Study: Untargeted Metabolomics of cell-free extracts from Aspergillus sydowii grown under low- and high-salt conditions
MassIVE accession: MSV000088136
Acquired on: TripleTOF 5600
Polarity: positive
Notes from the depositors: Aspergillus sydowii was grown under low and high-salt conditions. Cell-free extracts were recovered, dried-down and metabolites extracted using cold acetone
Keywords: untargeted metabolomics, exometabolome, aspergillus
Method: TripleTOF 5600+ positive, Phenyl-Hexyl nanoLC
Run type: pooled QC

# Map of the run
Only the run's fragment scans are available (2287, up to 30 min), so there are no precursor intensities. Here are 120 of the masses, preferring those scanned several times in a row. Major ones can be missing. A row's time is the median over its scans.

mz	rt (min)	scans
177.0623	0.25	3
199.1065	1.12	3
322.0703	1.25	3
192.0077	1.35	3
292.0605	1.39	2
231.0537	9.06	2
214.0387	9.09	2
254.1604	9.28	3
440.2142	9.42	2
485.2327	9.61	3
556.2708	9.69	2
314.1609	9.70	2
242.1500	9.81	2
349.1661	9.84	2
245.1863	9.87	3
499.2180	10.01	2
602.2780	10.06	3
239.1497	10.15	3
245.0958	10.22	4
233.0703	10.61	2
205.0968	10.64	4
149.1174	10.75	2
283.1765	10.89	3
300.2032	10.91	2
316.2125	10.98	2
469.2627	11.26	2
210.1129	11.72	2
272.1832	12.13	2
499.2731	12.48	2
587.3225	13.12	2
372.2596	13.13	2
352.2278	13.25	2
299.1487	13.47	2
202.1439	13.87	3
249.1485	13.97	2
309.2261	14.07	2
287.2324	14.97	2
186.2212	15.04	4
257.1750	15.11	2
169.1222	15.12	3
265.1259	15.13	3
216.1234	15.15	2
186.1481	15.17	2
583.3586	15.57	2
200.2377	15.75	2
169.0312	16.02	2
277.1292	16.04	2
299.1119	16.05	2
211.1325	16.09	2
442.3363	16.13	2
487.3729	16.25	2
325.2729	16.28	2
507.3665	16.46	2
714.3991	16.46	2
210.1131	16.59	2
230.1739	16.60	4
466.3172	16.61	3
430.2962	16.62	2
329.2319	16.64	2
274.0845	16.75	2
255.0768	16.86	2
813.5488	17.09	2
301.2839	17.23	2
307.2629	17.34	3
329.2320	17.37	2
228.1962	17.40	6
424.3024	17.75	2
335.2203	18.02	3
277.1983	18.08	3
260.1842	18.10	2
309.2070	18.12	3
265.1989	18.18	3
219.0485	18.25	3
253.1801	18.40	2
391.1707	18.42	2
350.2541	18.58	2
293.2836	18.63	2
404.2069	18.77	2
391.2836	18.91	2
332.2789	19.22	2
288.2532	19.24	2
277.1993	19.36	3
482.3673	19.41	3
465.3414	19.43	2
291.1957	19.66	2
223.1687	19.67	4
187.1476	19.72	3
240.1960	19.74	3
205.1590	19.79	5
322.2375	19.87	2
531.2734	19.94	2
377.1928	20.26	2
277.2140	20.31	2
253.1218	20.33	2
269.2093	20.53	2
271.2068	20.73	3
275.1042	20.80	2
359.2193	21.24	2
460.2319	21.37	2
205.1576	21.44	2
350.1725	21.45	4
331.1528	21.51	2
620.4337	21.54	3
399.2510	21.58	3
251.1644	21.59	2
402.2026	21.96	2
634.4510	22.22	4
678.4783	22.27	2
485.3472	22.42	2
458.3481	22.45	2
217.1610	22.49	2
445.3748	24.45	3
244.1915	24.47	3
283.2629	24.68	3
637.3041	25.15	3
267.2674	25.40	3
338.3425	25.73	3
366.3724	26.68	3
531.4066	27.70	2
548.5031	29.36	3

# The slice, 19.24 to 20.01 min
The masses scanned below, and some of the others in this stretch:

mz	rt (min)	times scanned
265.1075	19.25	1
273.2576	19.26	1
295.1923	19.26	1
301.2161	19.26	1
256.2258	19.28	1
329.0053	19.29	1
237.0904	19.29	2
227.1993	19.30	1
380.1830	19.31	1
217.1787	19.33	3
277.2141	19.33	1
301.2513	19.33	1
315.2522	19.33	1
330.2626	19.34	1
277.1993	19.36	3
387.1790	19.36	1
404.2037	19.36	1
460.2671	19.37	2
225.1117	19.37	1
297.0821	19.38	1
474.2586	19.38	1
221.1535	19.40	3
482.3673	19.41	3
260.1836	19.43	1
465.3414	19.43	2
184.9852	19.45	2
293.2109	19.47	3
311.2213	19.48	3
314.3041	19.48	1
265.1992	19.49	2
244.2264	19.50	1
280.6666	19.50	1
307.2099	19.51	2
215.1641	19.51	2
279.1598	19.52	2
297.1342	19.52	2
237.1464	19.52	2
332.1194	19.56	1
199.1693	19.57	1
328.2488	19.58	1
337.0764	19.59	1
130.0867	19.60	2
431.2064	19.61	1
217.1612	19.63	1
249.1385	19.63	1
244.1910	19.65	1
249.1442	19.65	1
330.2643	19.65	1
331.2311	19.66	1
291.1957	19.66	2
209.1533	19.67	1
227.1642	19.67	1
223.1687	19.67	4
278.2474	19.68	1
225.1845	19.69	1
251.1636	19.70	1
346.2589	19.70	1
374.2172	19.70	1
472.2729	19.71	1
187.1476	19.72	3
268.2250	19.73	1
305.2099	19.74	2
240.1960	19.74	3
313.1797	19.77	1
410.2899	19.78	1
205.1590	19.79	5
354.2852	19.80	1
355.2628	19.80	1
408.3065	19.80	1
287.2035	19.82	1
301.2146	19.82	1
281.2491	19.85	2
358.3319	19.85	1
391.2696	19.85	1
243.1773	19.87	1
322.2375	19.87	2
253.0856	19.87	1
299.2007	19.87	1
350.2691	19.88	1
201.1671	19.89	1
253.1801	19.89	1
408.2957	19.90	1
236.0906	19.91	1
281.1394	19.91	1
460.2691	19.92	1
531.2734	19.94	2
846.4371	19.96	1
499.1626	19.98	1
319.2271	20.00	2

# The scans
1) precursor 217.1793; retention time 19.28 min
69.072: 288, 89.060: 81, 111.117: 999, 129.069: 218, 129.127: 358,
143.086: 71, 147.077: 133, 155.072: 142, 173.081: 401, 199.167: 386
Ion C12H25O3+, likely [M+H]+ of C12H24O3; structure open.

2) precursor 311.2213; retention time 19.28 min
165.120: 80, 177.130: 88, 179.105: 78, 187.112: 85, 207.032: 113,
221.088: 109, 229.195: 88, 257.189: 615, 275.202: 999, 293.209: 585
Ion C18H31O4+, likely [M+H]+ of C18H30O4; structure open. Estimated probability 0.85.
Peak formulas, by exact mass:
m/z 177.130 C12H17O+
m/z 229.195 C17H25+
m/z 257.189 C18H25O+ loss of 3 H2O
m/z 275.202 C18H27O2+ loss of 2 H2O

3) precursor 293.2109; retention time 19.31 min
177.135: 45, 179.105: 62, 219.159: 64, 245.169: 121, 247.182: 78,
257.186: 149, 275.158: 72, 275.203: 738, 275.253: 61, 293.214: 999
Ion C18H29O3+, likely [M+H]+ of C18H28O3; structure open. Estimated probability 0.76.
Peak formulas, by exact mass:
m/z 275.203 C18H27O2+ loss of H2O
m/z 293.214 C18H29O3+ precursor

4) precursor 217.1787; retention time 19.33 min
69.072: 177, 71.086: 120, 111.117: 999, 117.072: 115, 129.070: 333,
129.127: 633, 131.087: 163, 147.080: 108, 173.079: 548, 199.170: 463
Ion C12H25O3+, likely [M+H]+ of C12H24O3; structure open. Estimated probability 0.92.
Peak formulas, by exact mass:
m/z 71.086 C5H11+
m/z 111.117 C8H15+
m/z 129.127 C8H17O+ loss of C4H8O2
m/z 199.170 C12H23O2+ loss of H2O
Possible structures for C12H24O3 [M+H]+ (probability):
CC(C)C(=O)OCC(C)(C)C(O)C(C)C, p=0.19
3-hydroxy-2,4,4-trimethylpentyl 2-methylpropanoate, CC(C)C(=O)OCC(C)C(O)C(C)(C)C, p=0.03
Propanoic acid, 2-methyl-, 2-ethyl-3-hydroxyhexyl ester, CCCC(O)C(CC)COC(=O)C(C)C, p=0.03
other, p=0.75

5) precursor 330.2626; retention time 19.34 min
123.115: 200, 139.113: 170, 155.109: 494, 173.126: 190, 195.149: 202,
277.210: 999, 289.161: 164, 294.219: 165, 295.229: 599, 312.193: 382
Best ion formula, uncertain: C18H36NO4+. Some main peaks are unassigned, so the spectrum may be mixed.

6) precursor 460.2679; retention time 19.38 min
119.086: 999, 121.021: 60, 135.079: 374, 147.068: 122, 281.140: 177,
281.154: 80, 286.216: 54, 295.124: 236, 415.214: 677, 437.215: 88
Best ion formula, uncertain: C26H38NO6+. Estimated probability 0.59.
Peak formulas, by exact mass:
m/z 119.086 C9H11+
m/z 135.079 C9H11O+
m/z 281.140 C15H21O5+
m/z 281.154 C19H21O2+
m/z 286.216 C19H28NO+
m/z 415.214 C24H31O6+ loss of C2H7N

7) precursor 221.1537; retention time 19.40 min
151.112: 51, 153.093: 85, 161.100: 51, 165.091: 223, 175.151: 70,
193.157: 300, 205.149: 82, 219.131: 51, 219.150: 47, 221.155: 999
The ion is C14H21O2+. A better scan would help confirm this.

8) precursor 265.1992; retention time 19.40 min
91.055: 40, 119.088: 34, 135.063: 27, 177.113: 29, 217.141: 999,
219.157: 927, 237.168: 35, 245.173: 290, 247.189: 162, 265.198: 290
Mass differences fit H2O to 247.189, C2H6O to 219.157.

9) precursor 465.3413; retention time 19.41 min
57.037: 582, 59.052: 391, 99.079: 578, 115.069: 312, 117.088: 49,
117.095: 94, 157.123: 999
Best ion formula, uncertain: C24H49O8+. Another ion of the same compound would help confirm this.

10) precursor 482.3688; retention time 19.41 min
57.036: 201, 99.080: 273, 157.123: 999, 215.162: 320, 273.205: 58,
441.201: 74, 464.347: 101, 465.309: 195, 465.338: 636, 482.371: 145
The ion is C24H52NO8+. A better scan would help confirm this.

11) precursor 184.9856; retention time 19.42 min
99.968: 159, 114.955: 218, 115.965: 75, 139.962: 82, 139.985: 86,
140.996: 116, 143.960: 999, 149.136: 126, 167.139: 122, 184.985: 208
Likely inorganic or metal-containing ion. Estimated probability 0.80.

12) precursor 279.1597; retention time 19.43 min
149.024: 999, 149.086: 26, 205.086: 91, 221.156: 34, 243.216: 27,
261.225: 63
[M+H]+ of C16H22O4; a weak lead is Dibutyl phthalate, CCCCOC(=O)c1ccccc1C(=O)OCCCC or something close to it. A better scan would help confirm this. Estimated probability 0.65.
Peak formulas, by exact mass:
m/z 149.024 C8H5O3+
m/z 205.086 C12H13O3+ loss of C4H10O
Possible structures for C16H22O4 [M+H]+ (probability):
Dibutyl phthalate, CCCCOC(=O)c1ccccc1C(=O)OCCCC, p=0.48
Butyl isobutyl phthalate, CCCCOC(=O)c1ccccc1C(=O)OCC(C)C, p=0.09
Octyl hydrogen phthalate, CCCCCCCCOC(=O)c1ccccc1C(=O)O, p=0.05
2-O-butan-2-yl 1-O-butyl benzene-1,2-dicarboxylate, CCCCOC(=O)c1ccccc1C(=O)OC(C)CC, p=0.03
Diisobutyl phthalate, CC(C)COC(=O)c1ccccc1C(=O)OCC(C)C, p=0.03
other, p=0.32

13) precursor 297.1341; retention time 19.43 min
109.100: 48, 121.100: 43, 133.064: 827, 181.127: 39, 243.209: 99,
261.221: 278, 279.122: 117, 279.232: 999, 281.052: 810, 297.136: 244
Likely siloxane background ion. A better scan would help confirm this. Estimated probability 0.93.

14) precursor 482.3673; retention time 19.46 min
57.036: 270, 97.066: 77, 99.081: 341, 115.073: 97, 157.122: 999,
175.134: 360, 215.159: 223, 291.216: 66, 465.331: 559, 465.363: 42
Ion C24H52NO8+, likely [M+NH4]+ of C24H48O8; structure open. Estimated probability 0.92.
Peak formulas, by exact mass:
m/z 97.066 C6H9O+
m/z 99.081 C6H11O+
m/z 157.122 C9H17O2+
m/z 175.134 C9H19O3+
m/z 291.216 C15H31O5+
Possible structures for C24H48O8 [M+NH4]+ (probability):
C=CCOCC(C)OCC(C)OCC(C)OCC(C)OCC(C)OCC(C)OCC(C)O (in silico), p=0.17
C=CCOC(C)COC(C)COC(C)COC(C)COC(C)COC(C)COC(C)CO (in silico), p=0.03
other, p=0.80

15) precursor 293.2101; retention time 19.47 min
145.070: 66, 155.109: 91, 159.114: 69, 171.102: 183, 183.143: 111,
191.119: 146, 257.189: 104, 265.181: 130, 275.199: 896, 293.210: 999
Ion C18H29O3+, likely [M+H]+ of C18H28O3; structure open. Estimated probability 0.82.
Peak formulas, by exact mass:
m/z 171.102 C9H15O3+
m/z 257.189 C18H25O+ loss of 2 H2O
m/z 265.181 C16H25O3+ loss of C2H4
m/z 275.199 C18H27O2+ loss of H2O
m/z 293.210 C18H29O3+ precursor

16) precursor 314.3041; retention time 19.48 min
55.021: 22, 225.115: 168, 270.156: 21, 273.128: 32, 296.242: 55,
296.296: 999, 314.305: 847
Best ion formula, uncertain: C19H40NO2+. A better scan would help confirm this. Estimated probability 0.81.
Peak formulas, by exact mass:
m/z 296.296 C19H38NO+ loss of H2O
m/z 314.305 C19H40NO2+ precursor

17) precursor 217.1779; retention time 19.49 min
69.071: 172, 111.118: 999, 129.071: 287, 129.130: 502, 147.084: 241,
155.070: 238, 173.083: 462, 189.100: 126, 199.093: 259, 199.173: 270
Best ion formula, uncertain: C12H25O3+. Another ion of the same compound would help confirm this.

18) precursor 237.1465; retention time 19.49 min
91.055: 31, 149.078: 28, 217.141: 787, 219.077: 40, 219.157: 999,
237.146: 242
Best ion formula, uncertain: C12H22NaO3+. Another ion of the same compound would help confirm this. Some main peaks are unassigned, so the spectrum may be mixed.

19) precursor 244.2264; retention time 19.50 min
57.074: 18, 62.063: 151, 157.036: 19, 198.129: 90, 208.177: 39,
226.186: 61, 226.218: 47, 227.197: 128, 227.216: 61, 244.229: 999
The ion is C14H30NO2+.

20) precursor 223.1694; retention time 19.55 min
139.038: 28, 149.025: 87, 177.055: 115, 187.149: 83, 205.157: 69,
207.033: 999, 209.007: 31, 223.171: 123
Best ion formula, uncertain: C14H23O2+. Another ion of the same compound would help confirm this. Some main peaks are unassigned, so the spectrum may be mixed.

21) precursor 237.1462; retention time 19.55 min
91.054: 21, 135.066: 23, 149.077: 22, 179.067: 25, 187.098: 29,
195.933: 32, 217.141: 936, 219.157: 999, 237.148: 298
The ion is C12H22NaO3+. Another ion of the same compound would help confirm this. Some main peaks are unassigned, so the spectrum may be mixed.

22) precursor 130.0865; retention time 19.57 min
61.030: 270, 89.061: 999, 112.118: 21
The ion is C6H12NO2+. Estimated probability 1.00.
Peak formulas, by exact mass:
m/z 89.061 C4H9O2+ loss of C2H3N

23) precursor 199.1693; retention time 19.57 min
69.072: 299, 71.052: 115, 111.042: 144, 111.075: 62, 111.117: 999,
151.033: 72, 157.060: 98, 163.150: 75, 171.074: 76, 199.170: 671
The ion is C12H23O2+. Estimated probability 0.92.
Peak formulas, by exact mass:
m/z 69.072 C5H9+
m/z 111.117 C8H15+ loss of C4H8O2
m/z 163.150 C12H19+ loss of 2 H2O
m/z 199.170 C12H23O2+ precursor

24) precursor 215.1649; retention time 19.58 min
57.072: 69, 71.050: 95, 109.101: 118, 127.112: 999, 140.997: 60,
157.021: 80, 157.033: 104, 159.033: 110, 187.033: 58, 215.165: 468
Ion C12H23O3+, likely [M+H]+ of C12H22O3; structure open. A better scan would help confirm this. Estimated probability 0.71.
Peak formulas, by exact mass:
m/z 71.050 C4H7O+
m/z 109.101 C8H13+
m/z 127.112 C8H15O+ loss of C4H8O2
m/z 215.165 C12H23O3+ precursor

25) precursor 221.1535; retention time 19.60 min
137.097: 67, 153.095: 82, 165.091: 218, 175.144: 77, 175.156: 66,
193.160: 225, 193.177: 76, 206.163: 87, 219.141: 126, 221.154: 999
The ion is C14H21O2+. A better scan would help confirm this.

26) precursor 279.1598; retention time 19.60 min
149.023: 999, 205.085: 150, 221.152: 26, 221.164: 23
Ion C16H23O4+, likely [M+H]+ of C16H22O4; structure open. Estimated probability 0.75. Class: Benzene and substituted derivatives.
Peak formulas, by exact mass:
m/z 149.023 C8H5O3+
m/z 205.085 C12H13O3+ loss of C4H10O

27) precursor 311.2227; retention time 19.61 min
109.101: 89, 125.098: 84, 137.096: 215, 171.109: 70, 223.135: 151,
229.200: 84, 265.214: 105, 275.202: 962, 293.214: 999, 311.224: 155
The ion is C18H31O4+. Estimated probability 0.98.
Peak formulas, by exact mass:
m/z 109.101 C8H13+
m/z 125.098 C8H13O+
m/z 137.096 C9H13O+
m/z 223.135 C13H19O3+ loss of C5H12O
m/z 275.202 C18H27O2+ loss of 2 H2O
m/z 293.214 C18H29O3+ loss of H2O
m/z 311.224 C18H31O4+ precursor

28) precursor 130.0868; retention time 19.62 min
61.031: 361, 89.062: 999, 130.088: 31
The ion is C6H12NO2+. Estimated probability 0.92.
Peak formulas, by exact mass:
m/z 89.062 C4H9O2+ loss of C2H3N
m/z 130.088 C6H12NO2+ precursor

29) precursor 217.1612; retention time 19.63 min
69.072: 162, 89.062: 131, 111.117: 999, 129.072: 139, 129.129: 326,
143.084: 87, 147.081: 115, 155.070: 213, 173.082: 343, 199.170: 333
Best ion formula, uncertain: C15H21O+. Estimated probability 0.79.
Peak formulas, by exact mass:
m/z 111.117 C8H15+
m/z 129.129 C8H17O+ loss of C7H4
m/z 147.081 C10H11O+ loss of C5H10

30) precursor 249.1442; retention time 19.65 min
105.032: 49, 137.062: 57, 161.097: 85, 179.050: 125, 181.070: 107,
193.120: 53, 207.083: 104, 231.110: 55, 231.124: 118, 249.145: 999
The ion is C13H22NaO3+. Another ion of the same compound would help confirm this.

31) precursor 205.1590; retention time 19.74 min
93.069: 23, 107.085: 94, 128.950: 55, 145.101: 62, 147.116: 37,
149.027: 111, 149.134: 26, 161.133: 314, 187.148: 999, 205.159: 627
The ion is C14H21O+. Estimated probability 0.99.
Peak formulas, by exact mass:
m/z 107.085 C8H11+ loss of C6H10O
m/z 145.101 C11H13+ loss of C3H8O
m/z 161.133 C12H17+ loss of C2H4O
m/z 187.148 C14H19+ loss of H2O
m/z 205.159 C14H21O+ precursor

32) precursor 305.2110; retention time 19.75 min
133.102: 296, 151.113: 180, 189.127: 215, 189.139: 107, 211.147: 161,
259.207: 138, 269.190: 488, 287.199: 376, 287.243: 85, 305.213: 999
The ion is C19H29O3+. Estimated probability 1.00.
Peak formulas, by exact mass:
m/z 133.102 C10H13+
m/z 151.113 C10H15O+
m/z 189.127 C13H17O+
m/z 259.207 C18H27O+ loss of CH2O2
m/z 269.190 C19H25O+ loss of 2 H2O
m/z 287.199 C19H27O2+ loss of H2O
m/z 305.213 C19H29O3+ precursor

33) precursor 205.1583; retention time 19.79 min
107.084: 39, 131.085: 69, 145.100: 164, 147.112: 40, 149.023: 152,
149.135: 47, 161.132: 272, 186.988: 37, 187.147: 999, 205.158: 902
The ion is C14H21O+. Estimated probability 0.99.
Peak formulas, by exact mass:
m/z 131.085 C10H11+ loss of C4H10O
m/z 145.100 C11H13+ loss of C3H8O
m/z 149.135 C11H17+ loss of C3H4O
m/z 161.132 C12H17+ loss of C2H4O
m/z 187.147 C14H19+ loss of H2O
m/z 205.158 C14H21O+ precursor
Possible structures for C14H20O [M+H]+ (probability):
4-(8-tricyclo[5.2.1.02,6]decanylidene)butanal, O=CCCC=C1CC2CC1C1CCCC21, p=0.10
other, p=0.90

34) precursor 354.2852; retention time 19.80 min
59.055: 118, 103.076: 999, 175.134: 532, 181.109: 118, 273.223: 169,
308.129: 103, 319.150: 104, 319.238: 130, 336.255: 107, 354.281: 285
Tentatively CCCCOCCOCCOCOCCOCCOCCCC (C17H36O6, [M+NH4]+). A better scan would help confirm this. Estimated probability 0.56.
Peak formulas, by exact mass:
m/z 103.076 C5H11O2+
m/z 175.134 C9H19O3+
m/z 181.109 C7H17O5+
Possible structures for C17H36O6 [M+NH4]+ (probability):
CCCCOCCOCCOCOCCOCCOCCCC, p=0.56
other, p=0.44

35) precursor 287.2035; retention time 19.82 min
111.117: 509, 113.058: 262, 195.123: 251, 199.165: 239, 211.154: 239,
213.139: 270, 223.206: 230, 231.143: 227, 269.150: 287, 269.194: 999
Best ion formula, uncertain: C19H27O2+. A better scan would help confirm this.

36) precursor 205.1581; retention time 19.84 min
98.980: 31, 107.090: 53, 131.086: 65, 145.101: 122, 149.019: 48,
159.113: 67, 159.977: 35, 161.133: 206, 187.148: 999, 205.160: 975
The ion is C14H21O+. Estimated probability 0.99.
Peak formulas, by exact mass:
m/z 131.086 C10H11+ loss of C4H10O
m/z 145.101 C11H13+ loss of C3H8O
m/z 161.133 C12H17+ loss of C2H4O
m/z 187.148 C14H19+ loss of H2O
m/z 205.160 C14H21O+ precursor
Possible structures for C14H20O [M+H]+ (probability):
4-(8-tricyclo[5.2.1.02,6]decanylidene)butanal, O=CCCC=C1CC2CC1C1CCCC21, p=0.10
other, p=0.90

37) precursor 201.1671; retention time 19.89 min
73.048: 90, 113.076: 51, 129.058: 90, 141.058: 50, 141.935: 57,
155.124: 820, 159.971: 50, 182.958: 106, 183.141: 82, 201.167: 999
Mass differences fit C2H6O to 155.124.

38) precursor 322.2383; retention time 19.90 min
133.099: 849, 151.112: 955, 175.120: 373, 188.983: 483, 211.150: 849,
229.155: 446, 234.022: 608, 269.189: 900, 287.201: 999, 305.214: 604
The ion is C19H32NO3+. Estimated probability 0.97.
Peak formulas, by exact mass:
m/z 151.112 C10H15O+
m/z 211.150 C16H19+
m/z 269.189 C19H25O+ loss of 2 H2O + NH3
m/z 287.201 C19H27O2+ loss of H2O + NH3
m/z 305.214 C19H29O3+ loss of NH3

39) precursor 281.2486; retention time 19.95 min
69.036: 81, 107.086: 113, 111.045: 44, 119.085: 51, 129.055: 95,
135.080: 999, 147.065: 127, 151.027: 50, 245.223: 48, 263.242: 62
Best ion formula, uncertain: C18H33O2+. Estimated probability 0.69.
Peak formulas, by exact mass:
m/z 107.086 C8H11+
m/z 111.045 C6H7O2+
m/z 119.085 C9H11+
m/z 135.080 C9H11O+

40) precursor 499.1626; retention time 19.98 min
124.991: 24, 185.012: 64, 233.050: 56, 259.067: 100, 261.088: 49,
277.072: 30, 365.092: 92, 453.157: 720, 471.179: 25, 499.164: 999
Mass differences fit CH2O2 to 453.157. Ranked ion formulas (unconfirmed): C26H28ClN2O6+, score 0.12.

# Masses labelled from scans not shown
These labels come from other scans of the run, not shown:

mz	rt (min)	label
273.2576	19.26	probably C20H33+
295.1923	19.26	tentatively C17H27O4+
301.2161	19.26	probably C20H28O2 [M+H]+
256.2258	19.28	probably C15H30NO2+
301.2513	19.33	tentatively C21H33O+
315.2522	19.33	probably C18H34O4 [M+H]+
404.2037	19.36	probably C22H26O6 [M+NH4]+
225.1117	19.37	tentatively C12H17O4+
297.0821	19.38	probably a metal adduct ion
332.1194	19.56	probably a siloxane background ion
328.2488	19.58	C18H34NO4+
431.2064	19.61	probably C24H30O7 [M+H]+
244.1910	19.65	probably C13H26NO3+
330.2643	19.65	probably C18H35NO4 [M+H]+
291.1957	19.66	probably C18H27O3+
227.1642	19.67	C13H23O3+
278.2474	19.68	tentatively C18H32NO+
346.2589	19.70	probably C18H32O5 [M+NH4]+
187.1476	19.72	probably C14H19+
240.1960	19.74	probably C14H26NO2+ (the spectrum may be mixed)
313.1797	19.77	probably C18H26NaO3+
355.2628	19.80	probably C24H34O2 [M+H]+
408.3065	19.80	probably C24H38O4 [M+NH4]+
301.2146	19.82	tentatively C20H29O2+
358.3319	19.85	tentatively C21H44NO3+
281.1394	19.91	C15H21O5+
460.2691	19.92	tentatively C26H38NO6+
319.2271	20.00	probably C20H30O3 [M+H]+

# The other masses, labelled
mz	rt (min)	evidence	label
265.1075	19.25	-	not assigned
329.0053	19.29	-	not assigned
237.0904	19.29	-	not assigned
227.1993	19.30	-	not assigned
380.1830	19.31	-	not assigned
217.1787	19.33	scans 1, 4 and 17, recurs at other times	probably C12H24O3 [M+H]+ (perhaps background, or a peak's tail)
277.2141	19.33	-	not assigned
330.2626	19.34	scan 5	tentatively C18H36NO4+ (the spectrum may be mixed)
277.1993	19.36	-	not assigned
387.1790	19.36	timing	probably [M+H]+ of the molecule that gives 404.2037 (C22H26O6)
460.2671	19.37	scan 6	tentatively C26H38NO6+
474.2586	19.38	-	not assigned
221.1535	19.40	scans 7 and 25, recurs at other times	probably C14H21O2+ (perhaps background, or a peak's tail)
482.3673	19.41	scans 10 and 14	probably C24H48O8 [M+NH4]+
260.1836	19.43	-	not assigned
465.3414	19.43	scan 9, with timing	probably [M+H]+ of the molecule that gives 482.3673 (C24H48O8)
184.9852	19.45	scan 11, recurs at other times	probably an inorganic or metal-containing ion (perhaps background, or a peak's tail)
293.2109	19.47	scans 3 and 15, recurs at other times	probably C18H28O3 [M+H]+ (perhaps background, or a peak's tail)
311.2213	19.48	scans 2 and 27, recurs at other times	probably C18H30O4 [M+H]+ (perhaps background, or a peak's tail)
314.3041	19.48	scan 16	tentatively C19H40NO2+
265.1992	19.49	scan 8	not assigned
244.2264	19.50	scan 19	probably C14H30NO2+
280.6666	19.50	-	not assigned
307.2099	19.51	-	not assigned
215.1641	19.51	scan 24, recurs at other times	probably C12H22O3 [M+H]+ (perhaps background, or a peak's tail)
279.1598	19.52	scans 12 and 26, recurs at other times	tentatively Dibutyl phthalate or an isomer, C16H22O4 [M+H]+, usually a lab contaminant (perhaps background, or a peak's tail)
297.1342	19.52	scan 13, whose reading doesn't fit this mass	not assigned
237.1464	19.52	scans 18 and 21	tentatively C12H22NaO3+ (the spectrum may be mixed)
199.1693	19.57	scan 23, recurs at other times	C12H23O2+ (perhaps background, or a peak's tail)
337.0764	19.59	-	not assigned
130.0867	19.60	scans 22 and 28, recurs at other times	C6H12NO2+ (perhaps background, or a peak's tail)
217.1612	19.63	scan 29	tentatively C15H21O+
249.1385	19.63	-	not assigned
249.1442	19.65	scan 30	probably C13H22NaO3+
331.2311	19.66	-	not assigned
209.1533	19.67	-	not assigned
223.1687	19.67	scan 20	tentatively C14H23O2+ (the spectrum may be mixed)
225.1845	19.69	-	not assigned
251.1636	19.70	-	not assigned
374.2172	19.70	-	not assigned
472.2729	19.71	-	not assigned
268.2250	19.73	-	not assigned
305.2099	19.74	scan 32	C19H29O3+
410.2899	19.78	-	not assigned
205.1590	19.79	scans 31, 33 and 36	C14H21O+
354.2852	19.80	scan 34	tentatively CCCCOCCOCCOCOCCOCCOCCCC, C17H36O6 [M+NH4]+, usually a lab contaminant
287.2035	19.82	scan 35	tentatively C19H27O2+
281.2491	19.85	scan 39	tentatively C18H33O2+
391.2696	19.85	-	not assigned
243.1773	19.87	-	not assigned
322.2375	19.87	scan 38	C19H32NO3+
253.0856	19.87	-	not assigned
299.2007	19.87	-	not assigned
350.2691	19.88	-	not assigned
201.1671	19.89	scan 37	not assigned
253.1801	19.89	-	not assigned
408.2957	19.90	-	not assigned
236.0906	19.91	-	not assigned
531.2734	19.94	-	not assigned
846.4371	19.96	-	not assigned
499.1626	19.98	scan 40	not assigned

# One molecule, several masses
- At 19.36 min, 2 masses probably come from one molecule, C22H26O6: 404.2037 [M+NH4]+ and 387.1790 [M+H]+.
- At 19.41 min, 2 masses probably come from one molecule, C24H48O8: 482.3673 [M+NH4]+ and 465.3414 [M+H]+.